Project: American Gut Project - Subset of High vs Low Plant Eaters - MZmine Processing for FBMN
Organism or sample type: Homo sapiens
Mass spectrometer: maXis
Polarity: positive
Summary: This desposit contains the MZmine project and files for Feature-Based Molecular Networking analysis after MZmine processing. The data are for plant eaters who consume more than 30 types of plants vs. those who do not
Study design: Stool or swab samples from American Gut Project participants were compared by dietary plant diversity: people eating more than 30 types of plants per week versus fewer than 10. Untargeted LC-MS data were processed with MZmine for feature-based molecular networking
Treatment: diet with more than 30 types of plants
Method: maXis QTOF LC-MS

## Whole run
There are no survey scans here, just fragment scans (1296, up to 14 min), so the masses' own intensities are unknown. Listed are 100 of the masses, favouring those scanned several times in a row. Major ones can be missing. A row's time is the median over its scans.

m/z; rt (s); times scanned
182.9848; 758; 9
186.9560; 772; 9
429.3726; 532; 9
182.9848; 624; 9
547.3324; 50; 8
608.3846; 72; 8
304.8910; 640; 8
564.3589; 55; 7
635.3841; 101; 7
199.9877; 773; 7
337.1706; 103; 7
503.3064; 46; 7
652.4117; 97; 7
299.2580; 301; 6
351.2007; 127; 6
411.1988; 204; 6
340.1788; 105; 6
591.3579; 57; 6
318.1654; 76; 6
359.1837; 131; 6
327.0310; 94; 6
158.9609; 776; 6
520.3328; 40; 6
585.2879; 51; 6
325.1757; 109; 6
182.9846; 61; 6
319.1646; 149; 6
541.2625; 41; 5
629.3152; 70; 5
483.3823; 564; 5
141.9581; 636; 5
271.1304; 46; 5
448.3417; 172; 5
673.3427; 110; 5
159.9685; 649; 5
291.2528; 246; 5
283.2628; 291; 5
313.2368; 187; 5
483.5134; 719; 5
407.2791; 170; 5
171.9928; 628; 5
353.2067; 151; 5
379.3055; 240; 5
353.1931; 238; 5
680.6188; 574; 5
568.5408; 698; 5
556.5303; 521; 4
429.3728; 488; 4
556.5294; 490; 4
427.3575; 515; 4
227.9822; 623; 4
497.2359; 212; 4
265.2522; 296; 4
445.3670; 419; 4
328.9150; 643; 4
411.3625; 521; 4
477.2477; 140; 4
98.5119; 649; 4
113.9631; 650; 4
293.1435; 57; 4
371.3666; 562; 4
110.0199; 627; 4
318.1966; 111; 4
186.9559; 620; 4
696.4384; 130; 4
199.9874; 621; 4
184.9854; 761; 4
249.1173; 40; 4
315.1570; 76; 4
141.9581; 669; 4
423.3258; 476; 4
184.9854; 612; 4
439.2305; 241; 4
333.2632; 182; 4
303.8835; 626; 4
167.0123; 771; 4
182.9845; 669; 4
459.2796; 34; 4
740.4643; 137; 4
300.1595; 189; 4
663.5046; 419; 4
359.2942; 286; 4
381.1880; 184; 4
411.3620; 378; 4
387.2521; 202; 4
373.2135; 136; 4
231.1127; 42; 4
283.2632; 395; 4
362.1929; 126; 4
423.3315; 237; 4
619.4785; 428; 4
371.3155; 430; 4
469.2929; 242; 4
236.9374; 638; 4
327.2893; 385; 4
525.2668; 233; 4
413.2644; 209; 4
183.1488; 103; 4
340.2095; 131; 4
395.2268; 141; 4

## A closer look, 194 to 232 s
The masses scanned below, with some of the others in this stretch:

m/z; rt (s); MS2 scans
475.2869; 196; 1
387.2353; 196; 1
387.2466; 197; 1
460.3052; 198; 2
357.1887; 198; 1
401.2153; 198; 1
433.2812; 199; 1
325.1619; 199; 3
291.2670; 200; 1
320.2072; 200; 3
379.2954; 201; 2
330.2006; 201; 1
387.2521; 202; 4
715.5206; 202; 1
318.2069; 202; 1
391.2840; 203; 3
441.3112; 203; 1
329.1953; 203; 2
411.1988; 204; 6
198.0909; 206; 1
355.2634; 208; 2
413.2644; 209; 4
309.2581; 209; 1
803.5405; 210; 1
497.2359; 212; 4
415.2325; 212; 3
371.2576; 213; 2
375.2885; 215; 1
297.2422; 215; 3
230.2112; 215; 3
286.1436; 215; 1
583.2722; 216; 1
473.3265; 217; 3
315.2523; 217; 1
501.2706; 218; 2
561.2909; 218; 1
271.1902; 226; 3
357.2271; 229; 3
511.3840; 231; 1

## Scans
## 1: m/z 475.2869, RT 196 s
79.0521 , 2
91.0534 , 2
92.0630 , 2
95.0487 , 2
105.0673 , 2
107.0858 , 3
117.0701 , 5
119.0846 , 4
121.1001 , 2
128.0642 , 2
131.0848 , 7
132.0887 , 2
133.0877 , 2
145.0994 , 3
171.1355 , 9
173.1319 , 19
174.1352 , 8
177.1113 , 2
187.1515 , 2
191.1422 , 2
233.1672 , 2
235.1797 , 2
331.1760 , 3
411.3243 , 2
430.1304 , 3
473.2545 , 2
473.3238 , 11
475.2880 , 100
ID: Tentative composition C28H43O4S+.
Annotated peaks: 91.0534 = C7H7+; 95.0487 = C6H7O+; 107.0858 = C8H11+; 117.0701 = C9H9+; 119.0846 = C9H11+; 121.1001 = C9H13+; 131.0848 = C10H11+; 173.1319 = C13H17+; 187.1515 = C11H23S+; 191.1422 = C13H19O+; 411.3243 = C28H43O2+ (O2S lost); 475.2880 = C28H43O4S+ precursor

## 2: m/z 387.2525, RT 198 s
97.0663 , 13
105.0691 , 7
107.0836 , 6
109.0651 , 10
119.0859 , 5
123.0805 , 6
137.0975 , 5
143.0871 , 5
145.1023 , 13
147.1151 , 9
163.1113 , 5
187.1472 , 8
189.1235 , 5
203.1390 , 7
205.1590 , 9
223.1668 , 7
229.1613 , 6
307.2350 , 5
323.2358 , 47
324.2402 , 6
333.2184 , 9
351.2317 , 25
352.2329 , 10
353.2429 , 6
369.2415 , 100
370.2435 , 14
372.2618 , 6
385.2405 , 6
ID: Composition C24H35O4+; not identified further. This scan alone may not settle the call.
Annotated peaks: 105.0691 = C8H9+; 109.0651 = C7H9O+; 119.0859 = C9H11+; 123.0805 = C8H11O+; 163.1113 = C11H15O+; 187.1472 = C14H19+; 205.1590 = C14H21O+; 323.2358 = C23H31O+ (CH2O2 + H2O lost); 351.2317 = C24H31O2+ (2 H2O lost); 369.2415 = C24H33O3+ (H2O lost)

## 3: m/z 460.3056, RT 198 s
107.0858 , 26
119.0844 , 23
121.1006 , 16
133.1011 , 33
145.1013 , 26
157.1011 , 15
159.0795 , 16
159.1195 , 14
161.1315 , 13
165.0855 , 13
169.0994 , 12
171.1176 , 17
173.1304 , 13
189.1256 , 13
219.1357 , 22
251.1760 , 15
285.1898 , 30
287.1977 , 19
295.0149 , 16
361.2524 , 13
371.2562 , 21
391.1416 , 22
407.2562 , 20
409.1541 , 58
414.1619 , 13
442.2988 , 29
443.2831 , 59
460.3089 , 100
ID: By mass alone: 161.1315 C12H17+, 157.1011 C12H13+, 145.1013 C11H13+, 133.1011 C10H13+, 121.1006 C9H13+, 107.0858 C8H11+. No confident formula. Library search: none.

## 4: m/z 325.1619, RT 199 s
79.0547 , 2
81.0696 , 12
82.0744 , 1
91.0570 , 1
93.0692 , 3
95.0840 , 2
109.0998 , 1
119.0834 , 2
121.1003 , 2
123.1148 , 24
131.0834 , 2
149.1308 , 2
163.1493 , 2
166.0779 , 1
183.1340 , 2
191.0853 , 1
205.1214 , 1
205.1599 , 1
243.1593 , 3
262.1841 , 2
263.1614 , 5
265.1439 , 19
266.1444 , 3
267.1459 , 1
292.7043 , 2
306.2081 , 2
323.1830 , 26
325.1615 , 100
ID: C15H26NaO6+; most likely C15H26O6 as [M+Na]+. No structure assigned.

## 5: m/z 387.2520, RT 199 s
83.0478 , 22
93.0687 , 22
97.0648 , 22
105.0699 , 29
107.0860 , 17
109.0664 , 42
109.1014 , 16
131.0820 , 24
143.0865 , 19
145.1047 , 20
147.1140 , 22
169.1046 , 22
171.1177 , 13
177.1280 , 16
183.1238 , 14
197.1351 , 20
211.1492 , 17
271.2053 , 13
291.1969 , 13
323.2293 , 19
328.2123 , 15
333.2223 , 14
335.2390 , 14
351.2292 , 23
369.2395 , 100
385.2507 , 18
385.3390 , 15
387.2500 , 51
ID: C24H35O4+; most likely C24H34O4 as [M+H]+. No structure assigned.

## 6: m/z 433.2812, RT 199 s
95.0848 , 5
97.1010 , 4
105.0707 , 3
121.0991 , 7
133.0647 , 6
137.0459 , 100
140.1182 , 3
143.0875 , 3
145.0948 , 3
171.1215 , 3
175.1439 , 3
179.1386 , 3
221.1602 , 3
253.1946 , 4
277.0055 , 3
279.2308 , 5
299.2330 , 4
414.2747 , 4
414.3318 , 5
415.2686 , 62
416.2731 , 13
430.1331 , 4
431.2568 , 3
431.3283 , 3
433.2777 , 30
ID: Tentative composition C23H37N4O4+.
Annotated peaks: 95.0848 = C7H11+; 133.0647 = C9H9O+; 137.0459 = C5H5N4O+; 279.2308 = C18H31O2+; 415.2686 = C23H35N4O3+ (H2O lost); 433.2777 = C23H37N4O4+ precursor

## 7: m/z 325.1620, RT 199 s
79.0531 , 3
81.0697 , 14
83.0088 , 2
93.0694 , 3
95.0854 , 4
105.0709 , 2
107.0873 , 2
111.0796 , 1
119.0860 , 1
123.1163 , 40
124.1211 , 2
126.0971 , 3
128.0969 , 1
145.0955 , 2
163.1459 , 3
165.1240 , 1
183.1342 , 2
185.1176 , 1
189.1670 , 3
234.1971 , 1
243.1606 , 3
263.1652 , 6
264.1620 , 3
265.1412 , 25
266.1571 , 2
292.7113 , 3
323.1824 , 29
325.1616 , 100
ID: Tentative composition C15H26NaO6+. This scan alone may not settle the call.
Annotated peaks: 79.0531 = C6H7+; 81.0697 = C6H9+; 93.0694 = C7H9+; 95.0854 = C7H11+; 123.1163 = C9H15+; 265.1412 = C13H22NaO4+ (C2H4O2 lost); 325.1616 = C15H26NaO6+ precursor

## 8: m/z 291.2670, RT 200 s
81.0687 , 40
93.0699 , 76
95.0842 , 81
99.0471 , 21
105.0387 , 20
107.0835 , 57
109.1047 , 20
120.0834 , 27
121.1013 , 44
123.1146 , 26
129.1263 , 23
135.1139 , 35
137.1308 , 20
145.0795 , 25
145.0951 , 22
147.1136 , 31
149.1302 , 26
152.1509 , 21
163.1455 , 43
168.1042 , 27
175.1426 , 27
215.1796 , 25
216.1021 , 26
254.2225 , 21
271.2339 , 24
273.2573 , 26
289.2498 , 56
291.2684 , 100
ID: Tentative composition C20H35O+. Some main peaks are unassigned, so the spectrum may be mixed.

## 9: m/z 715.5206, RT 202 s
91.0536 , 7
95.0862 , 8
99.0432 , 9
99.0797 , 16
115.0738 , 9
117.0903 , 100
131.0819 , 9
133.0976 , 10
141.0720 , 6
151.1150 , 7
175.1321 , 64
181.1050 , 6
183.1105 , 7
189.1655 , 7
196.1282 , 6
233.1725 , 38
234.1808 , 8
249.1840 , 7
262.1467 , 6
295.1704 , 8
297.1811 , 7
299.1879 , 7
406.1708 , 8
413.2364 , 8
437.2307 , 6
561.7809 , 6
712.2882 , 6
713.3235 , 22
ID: Likely PPG (12), CC(O)COC(C)COC(C)COC(C)COC(C)COC(C)COC(C)COC(C)COC(C)COC(C)COC(C)COC(C)CO (C36H74O13, [M+H]+).
Chance of each structure for C36H74O13 [M+H]+: PPG (12), CC(O)COC(C)COC(C)COC(C)COC(C)COC(C)COC(C)COC(C)COC(C)COC(C)COC(C)COC(C)CO: 0.85; something else: 0.15
Annotated peaks: 91.0536 = C7H7+; 95.0862 = C7H11+; 99.0432 = C5H7O2+; 99.0797 = C6H11O+; 117.0903 = C6H13O2+; 175.1321 = C9H19O3+; 249.1840 = C16H25O2+; 413.2364 = C18H37O10+

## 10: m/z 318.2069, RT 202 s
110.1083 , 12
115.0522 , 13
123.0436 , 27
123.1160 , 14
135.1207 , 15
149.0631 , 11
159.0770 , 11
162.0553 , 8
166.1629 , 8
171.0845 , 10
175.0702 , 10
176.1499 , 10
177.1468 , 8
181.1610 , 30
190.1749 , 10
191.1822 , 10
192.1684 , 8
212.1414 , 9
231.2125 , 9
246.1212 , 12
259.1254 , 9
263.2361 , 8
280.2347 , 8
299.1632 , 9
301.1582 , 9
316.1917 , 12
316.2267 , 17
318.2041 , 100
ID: By mass alone: 123.1160 C9H15+, 123.0436 C7H7O2+. No confident formula. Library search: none.

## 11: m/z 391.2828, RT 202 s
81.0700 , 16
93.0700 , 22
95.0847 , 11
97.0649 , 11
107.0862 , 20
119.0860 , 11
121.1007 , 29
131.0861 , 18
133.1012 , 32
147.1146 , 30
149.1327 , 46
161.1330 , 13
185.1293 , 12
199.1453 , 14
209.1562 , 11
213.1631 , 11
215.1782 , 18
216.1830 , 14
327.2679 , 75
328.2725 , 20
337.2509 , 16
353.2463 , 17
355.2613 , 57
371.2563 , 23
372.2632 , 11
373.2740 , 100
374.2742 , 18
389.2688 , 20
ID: C24H39O4+; most likely C24H38O4 as [M+H]+. No structure assigned. Likely class: Steroids and steroid derivatives.
Chance of each structure for C24H38O4 [M+H]+: 12-Ketolithocholic acid, CC(CCC(=O)O)C1CCC2C3CCC4CC(O)CCC4(C)C3CC(=O)C12C: 0.20; 3beta-Hydroxy-11-oxo-5beta-cholan-24-oic Acid, CC(CCC(=O)O)C1CCC2C3CCC4CC(O)CCC4(C)C3C(=O)CC12C: 0.06; 3a,7k-chenodeoxy-cholic-acid, CC(CCC(=O)O)C1CCC2C3C(=O)CC4CC(O)CCC4(C)C3CCC12C: 0.06; 7beta-Hydroxy-12-oxo-5beta-cholan-24-oic Acid, CC(CCC(=O)O)C1CCC2C3C(O)CC4CCCCC4(C)C3CC(=O)C12C: 0.03; something else: 0.65
Annotated peaks: 81.0700 = C6H9+; 93.0700 = C7H9+; 95.0847 = C7H11+; 97.0649 = C6H9O+; 107.0862 = C8H11+; 119.0860 = C9H11+; 121.1007 = C9H13+; 131.0861 = C10H11+; 133.1012 = C10H13+; 149.1327 = C11H17+; 213.1631 = C16H21+; 215.1782 = C16H23+; 327.2679 = C23H35O+ (CH2O2 + H2O lost); 337.2509 = C24H33O+ (3 H2O lost); 355.2613 = C24H35O2+ (2 H2O lost); 373.2740 = C24H37O3+ (H2O lost)

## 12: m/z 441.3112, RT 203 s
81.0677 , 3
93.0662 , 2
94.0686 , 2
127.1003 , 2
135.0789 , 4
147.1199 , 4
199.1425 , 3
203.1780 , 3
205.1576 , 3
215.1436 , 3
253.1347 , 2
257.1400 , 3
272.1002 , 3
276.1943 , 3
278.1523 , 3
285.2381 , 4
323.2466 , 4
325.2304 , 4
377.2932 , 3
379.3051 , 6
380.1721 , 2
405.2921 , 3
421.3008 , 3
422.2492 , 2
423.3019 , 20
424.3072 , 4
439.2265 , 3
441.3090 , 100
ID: Tentative composition C27H41N2O3+.

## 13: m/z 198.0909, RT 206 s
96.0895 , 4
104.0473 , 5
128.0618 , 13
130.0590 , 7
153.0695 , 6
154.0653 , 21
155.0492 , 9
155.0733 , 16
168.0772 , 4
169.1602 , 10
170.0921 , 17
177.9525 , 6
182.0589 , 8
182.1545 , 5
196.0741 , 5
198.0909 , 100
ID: C13H12NO+; most likely C13H11NO as [M+H]+. No structure assigned.
Annotated peaks: 128.0618 = C10H8+•; 153.0695 = C12H9+ (CH3NO lost); 154.0653 = C11H8N+ (C2H4O lost); 155.0492 = C11H7O+ (C2H5N lost); 155.0733 = C11H9N+•; 182.0589 = C12H8NO+ (CH4 lost); 198.0909 = C13H12NO+ precursor

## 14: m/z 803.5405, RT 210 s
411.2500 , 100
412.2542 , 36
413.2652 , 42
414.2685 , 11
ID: Composition C48H76NaO8+; not identified further.
Annotated peaks: 413.2652 = C24H38NaO4+

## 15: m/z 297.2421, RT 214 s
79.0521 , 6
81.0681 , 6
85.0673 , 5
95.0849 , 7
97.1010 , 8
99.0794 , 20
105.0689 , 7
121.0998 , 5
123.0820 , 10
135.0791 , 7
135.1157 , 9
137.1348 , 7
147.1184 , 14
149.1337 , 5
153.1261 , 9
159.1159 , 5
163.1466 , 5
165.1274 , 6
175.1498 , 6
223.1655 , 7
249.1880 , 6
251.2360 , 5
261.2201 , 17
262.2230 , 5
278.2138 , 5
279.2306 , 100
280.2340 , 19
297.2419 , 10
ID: Composition C18H33O3+; not identified further. This scan alone may not settle the call.
Annotated peaks: 95.0849 = C7H11+; 97.1010 = C7H13+; 99.0794 = C6H11O+; 105.0689 = C8H9+; 135.0791 = C9H11O+; 135.1157 = C10H15+; 153.1261 = C10H17O+; 159.1159 = C12H15+; 165.1274 = C11H17O+; 251.2360 = C17H31O+ (CH2O2 lost); 261.2201 = C18H29O+ (2 H2O lost); 279.2306 = C18H31O2+ (H2O lost); 297.2419 = C18H33O3+ precursor

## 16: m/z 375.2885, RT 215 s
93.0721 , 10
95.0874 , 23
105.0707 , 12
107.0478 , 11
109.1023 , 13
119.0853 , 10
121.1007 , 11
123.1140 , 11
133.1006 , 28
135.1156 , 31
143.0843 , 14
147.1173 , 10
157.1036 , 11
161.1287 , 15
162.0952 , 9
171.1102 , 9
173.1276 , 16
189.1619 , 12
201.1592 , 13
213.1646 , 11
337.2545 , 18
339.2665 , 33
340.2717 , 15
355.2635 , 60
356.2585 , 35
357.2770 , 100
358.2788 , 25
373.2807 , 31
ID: Composition C24H39O3+; not identified further.

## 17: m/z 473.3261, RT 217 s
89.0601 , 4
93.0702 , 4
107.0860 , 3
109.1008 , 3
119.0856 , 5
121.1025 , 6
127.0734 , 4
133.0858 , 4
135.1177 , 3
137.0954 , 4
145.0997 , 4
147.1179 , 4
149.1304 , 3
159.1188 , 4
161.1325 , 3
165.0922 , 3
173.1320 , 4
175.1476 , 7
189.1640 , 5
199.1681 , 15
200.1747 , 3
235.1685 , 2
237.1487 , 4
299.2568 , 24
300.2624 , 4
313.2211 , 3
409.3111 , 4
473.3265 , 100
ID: Composition C29H45O5+; not identified further.
Annotated peaks: 93.0702 = C7H9+; 107.0860 = C8H11+; 109.1008 = C8H13+; 119.0856 = C9H11+; 137.0954 = C9H13O+; 161.1325 = C12H17+; 173.1320 = C13H17+; 175.1476 = C13H19+; 189.1640 = C14H21+; 199.1681 = C12H23O2+; 235.1685 = C15H23O2+; 237.1487 = C14H21O3+; 299.2568 = C18H35O3+; 473.3265 = C29H45O5+ precursor

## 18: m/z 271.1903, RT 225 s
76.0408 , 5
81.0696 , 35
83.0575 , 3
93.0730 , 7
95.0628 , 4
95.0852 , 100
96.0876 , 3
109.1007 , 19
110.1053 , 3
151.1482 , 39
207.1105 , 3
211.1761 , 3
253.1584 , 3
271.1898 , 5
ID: C15H27O4+; most likely C15H26O4 as [M+H]+. No structure assigned. This scan alone may not settle the call.
Annotated peaks: 81.0696 = C6H9+; 95.0852 = C7H11+; 109.1007 = C8H13+; 151.1482 = C11H19+; 271.1898 = C15H27O4+ precursor

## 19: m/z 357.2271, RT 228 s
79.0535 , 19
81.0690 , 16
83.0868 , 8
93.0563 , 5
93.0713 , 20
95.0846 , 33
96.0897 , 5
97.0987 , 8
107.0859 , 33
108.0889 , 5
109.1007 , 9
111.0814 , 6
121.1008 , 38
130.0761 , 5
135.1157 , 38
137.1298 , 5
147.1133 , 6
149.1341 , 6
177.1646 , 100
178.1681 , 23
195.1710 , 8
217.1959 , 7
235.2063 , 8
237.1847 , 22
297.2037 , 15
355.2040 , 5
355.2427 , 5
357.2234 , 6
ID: C19H33O6+; most likely C19H32O6 as [M+H]+. No structure assigned.
Annotated peaks: 79.0535 = C6H7+; 81.0690 = C6H9+; 95.0846 = C7H11+; 107.0859 = C8H11+; 109.1007 = C8H13+; 121.1008 = C9H13+; 135.1157 = C10H15+; 237.1847 = C15H25O2+; 357.2234 = C19H33O6+ precursor

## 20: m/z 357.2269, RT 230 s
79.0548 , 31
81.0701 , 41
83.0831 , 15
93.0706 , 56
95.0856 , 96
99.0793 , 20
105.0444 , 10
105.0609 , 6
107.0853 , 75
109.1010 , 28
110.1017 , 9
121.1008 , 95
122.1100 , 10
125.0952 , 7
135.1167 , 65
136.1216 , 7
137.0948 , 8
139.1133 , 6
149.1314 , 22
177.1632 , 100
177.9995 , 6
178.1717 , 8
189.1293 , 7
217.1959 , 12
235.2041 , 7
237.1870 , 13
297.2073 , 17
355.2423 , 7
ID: C19H33O6+; most likely C19H32O6 as [M+H]+. No structure assigned.
Annotated peaks: 79.0548 = C6H7+; 81.0701 = C6H9+; 93.0706 = C7H9+; 95.0856 = C7H11+; 99.0793 = C6H11O+; 107.0853 = C8H11+; 109.1010 = C8H13+; 121.1008 = C9H13+; 125.0952 = C8H13O+; 135.1167 = C10H15+; 137.0948 = C9H13O+; 149.1314 = C11H17+; 177.1632 = C13H21+; 235.2041 = C16H27O+

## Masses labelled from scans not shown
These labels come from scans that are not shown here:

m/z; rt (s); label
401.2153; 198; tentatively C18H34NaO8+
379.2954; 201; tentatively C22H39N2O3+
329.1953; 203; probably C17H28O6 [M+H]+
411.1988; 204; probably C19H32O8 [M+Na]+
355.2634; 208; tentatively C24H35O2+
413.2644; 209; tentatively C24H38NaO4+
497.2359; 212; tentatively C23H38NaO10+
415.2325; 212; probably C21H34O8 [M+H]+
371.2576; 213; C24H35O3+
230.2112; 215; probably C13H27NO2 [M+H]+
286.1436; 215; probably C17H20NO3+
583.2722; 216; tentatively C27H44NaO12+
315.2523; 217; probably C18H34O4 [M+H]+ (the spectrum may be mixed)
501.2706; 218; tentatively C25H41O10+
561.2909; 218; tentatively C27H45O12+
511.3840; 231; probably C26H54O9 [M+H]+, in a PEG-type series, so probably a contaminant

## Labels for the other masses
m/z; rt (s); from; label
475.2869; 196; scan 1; tentatively C28H43O4S+
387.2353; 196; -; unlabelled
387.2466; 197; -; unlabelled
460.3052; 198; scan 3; unlabelled
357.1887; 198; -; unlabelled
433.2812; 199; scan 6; tentatively C23H37N4O4+
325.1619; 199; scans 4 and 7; probably C15H26O6 [M+Na]+
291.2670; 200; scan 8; tentatively C20H35O+ (the spectrum may be mixed)
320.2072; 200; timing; probably [M+NH4]+ of the molecule that gives 325.1619 (C15H26O6)
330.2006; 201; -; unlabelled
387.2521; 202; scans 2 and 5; probably C24H34O4 [M+H]+
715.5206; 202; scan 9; likely PPG (12), C36H74O13 [M+H]+, usually a lab contaminant
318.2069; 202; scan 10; unlabelled
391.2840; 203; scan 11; probably C24H38O4 [M+H]+
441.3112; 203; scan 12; tentatively C27H41N2O3+
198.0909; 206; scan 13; probably C13H11NO [M+H]+
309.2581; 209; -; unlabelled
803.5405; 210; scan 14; C48H76NaO8+
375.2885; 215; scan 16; probably C24H39O3+
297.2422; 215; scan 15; probably C18H33O3+
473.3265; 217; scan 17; C29H45O5+
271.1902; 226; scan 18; probably C15H26O4 [M+H]+
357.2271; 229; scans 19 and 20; probably C19H32O6 [M+H]+

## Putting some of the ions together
- At 199 s, 2 masses probably come from one molecule, C15H26O6: 325.1619 [M+Na]+ and 320.2072 [M+NH4]+.